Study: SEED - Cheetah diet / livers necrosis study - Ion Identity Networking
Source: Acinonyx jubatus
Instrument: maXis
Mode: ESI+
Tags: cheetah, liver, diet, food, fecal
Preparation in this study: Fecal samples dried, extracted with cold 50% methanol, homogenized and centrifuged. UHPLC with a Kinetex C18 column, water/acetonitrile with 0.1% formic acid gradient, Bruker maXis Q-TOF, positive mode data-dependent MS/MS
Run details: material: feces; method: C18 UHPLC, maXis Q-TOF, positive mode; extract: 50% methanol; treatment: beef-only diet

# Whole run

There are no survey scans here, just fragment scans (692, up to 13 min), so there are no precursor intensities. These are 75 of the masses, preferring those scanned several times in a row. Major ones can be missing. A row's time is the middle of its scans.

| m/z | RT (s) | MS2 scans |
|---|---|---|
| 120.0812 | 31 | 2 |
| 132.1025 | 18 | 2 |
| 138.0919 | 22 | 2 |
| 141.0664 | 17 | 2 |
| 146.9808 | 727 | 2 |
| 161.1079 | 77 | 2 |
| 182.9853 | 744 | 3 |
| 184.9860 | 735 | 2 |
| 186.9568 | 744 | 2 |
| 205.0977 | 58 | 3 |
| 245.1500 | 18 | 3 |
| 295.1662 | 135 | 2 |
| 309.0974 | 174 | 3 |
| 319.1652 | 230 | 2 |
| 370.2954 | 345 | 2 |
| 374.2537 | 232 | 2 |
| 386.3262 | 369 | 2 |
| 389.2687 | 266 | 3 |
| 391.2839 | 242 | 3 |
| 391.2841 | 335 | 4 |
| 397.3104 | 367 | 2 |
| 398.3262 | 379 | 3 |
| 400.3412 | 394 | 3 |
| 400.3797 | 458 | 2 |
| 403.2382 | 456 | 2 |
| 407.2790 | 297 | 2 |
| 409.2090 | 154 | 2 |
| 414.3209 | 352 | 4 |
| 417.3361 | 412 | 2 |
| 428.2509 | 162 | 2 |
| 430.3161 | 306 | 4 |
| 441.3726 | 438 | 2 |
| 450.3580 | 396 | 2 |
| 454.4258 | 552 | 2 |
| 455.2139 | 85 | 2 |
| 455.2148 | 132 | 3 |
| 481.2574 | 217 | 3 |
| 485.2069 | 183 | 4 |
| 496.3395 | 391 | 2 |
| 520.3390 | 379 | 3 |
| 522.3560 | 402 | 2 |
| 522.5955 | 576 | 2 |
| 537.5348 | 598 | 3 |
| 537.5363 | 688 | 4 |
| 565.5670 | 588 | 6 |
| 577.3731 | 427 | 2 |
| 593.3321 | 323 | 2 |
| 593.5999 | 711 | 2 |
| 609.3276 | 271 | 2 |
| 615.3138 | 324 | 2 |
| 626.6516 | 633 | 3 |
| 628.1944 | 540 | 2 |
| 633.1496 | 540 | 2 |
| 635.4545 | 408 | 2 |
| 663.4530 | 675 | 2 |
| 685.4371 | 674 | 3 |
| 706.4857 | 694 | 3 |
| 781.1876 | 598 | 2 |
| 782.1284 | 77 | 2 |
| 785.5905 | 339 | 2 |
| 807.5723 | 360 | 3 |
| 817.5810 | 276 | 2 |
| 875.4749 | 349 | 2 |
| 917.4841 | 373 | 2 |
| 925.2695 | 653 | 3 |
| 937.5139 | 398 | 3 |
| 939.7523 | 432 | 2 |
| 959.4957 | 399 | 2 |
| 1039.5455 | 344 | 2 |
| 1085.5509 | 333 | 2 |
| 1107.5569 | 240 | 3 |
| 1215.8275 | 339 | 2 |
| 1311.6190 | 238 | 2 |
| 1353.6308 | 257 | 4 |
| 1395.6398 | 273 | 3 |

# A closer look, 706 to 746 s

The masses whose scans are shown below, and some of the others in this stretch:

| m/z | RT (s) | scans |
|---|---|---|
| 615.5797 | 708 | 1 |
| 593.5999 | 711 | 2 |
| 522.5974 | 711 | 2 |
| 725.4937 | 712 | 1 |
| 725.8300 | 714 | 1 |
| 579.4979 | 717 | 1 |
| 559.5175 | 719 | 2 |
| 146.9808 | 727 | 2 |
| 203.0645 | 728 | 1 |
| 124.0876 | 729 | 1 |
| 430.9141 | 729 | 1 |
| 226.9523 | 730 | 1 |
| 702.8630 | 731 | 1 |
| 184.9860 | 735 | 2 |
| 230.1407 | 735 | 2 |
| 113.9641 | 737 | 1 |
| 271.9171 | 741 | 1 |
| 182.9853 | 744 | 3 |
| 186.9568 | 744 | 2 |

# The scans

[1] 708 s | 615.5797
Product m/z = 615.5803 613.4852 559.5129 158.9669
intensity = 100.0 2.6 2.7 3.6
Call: Likely inorganic or metal-containing ion. A better scan would help confirm this. (p = 0.78)

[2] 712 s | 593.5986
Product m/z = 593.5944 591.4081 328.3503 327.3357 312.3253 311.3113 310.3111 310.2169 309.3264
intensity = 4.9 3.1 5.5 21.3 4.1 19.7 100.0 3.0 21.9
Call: [M+H]+ of C38H76N2O2; probably CCCCCCCCCCCCCCCCCC(=O)NCCNC(=O)CCCCCCCCCCCCCCCCC or a near isomer. (p = 0.75).
Assigned peaks: m/z 593.5944 C38H77N2O2+ precursor; m/z 327.3357 C20H43N2O+; m/z 312.3253 C20H42NO+; m/z 310.3111 C20H40NO+; m/z 309.3264 C20H41N2+

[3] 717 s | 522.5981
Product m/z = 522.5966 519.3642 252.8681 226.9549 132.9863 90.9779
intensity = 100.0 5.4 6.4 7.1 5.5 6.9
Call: Ion formula probably C36H76N+.

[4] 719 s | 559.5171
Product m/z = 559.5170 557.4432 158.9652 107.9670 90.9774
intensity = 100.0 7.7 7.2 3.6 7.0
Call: Likely inorganic or metal-containing ion. (p = 0.65)

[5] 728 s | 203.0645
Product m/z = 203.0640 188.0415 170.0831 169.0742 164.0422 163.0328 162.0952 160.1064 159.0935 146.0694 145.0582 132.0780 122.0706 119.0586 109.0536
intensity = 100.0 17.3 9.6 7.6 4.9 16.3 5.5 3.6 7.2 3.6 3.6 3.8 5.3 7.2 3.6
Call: The ion is C11H11N2S+. A better scan would help confirm this.

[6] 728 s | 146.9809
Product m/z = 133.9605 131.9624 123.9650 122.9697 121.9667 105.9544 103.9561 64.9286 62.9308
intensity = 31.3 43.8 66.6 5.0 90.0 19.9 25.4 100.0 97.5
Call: Likely inorganic or metal-containing ion. (p = 0.80)

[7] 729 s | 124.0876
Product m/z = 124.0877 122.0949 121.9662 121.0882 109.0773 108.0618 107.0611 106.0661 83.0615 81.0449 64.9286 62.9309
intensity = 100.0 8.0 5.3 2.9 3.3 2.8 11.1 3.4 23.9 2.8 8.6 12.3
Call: The ion is C6H10N3+.

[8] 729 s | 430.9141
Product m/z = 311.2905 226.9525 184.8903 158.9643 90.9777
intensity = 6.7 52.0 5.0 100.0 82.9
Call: Likely salt cluster ion. (p = 0.84)

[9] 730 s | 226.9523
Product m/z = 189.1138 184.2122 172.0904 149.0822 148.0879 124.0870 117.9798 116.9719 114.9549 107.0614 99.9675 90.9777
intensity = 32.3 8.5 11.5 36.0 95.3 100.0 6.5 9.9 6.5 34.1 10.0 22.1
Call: Likely salt cluster ion. A better scan would help confirm this. (p = 0.75)

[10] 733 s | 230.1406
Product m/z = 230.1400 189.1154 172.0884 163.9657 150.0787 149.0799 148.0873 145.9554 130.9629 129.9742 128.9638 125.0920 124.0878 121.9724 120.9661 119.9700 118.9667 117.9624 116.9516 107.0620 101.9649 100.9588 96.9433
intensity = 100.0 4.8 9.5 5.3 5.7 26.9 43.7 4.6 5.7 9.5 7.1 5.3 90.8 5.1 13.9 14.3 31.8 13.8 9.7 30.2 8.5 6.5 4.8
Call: Ion formula probably C12H16N5+. A better scan would help confirm this.

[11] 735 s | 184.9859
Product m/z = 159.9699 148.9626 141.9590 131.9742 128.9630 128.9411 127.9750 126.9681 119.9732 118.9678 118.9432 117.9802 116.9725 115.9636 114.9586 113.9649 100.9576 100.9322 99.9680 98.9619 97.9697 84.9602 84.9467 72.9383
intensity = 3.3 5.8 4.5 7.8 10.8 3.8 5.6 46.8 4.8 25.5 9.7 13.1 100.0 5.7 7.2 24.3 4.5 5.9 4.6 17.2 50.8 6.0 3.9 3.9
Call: Likely inorganic or metal-containing ion. (p = 0.80)

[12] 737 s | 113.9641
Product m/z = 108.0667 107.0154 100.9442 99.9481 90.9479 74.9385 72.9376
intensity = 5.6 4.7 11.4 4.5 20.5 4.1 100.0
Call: Likely inorganic or metal-containing ion. (p = 0.80)

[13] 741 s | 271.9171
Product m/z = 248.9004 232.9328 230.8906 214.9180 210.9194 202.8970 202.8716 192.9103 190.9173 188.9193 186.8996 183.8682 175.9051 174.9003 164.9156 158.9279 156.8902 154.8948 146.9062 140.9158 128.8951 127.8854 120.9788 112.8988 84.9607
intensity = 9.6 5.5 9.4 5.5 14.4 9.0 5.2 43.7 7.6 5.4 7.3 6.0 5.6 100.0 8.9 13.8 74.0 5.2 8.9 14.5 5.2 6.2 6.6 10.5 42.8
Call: Likely inorganic or metal-containing ion. (p = 0.80)

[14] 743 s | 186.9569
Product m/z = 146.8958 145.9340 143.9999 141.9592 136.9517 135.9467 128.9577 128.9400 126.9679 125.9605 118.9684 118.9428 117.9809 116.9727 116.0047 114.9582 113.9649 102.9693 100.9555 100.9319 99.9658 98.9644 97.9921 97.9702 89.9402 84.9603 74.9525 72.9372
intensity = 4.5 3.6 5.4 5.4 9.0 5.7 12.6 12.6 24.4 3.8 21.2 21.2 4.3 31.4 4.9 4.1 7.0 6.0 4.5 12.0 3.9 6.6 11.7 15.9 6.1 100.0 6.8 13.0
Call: Likely inorganic or metal-containing ion. (p = 0.80)

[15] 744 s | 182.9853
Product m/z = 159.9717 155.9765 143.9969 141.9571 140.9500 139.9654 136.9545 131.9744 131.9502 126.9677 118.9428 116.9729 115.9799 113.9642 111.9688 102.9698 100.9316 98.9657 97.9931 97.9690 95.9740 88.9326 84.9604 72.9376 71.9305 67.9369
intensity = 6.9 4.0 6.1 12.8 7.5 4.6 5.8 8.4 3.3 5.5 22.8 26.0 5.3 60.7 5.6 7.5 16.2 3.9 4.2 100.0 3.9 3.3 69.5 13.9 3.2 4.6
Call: Likely inorganic or metal-containing ion. (p = 0.80)

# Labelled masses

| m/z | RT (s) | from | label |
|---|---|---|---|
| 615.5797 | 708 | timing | probably [M+Na]+ of the molecule that gives 593.5999 (C38H76N2O2), usually a lab contaminant |
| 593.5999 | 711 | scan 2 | likely CCCCCCCCCCCCCCCCCC(=O)NCCNC(=O)CCCCCCCCCCCCCCCCC or an isomer, C38H76N2O2 [M+H]+, usually a lab contaminant |
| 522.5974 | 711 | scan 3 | tentatively C36H76N+ |
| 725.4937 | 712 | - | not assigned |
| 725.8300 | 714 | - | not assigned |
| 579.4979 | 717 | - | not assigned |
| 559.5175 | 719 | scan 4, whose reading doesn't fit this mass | not assigned |
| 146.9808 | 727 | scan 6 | probably an inorganic or metal-containing ion |
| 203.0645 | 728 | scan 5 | probably C11H11N2S+ |
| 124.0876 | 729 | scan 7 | probably C6H10N3+ |
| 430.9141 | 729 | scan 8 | probably a salt cluster ion |
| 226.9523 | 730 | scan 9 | probably a salt cluster ion |
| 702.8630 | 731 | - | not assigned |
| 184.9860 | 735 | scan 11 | probably an inorganic or metal-containing ion |
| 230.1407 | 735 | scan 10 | tentatively C12H16N5+ |
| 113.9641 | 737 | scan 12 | probably an inorganic or metal-containing ion |
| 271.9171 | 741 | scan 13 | probably an inorganic or metal-containing ion |
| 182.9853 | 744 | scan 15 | probably an inorganic or metal-containing ion |
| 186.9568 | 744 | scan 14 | probably an inorganic or metal-containing ion |

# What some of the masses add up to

- At 711 s, 2 masses probably come from one molecule, likely CCCCCCCCCCCCCCCCCC(=O)NCCNC(=O)CCCCCCCCCCCCCCCCC or an isomer (C38H76N2O2), usually a lab contaminant: 593.5999 [M+H]+ and 615.5797 [M+Na]+.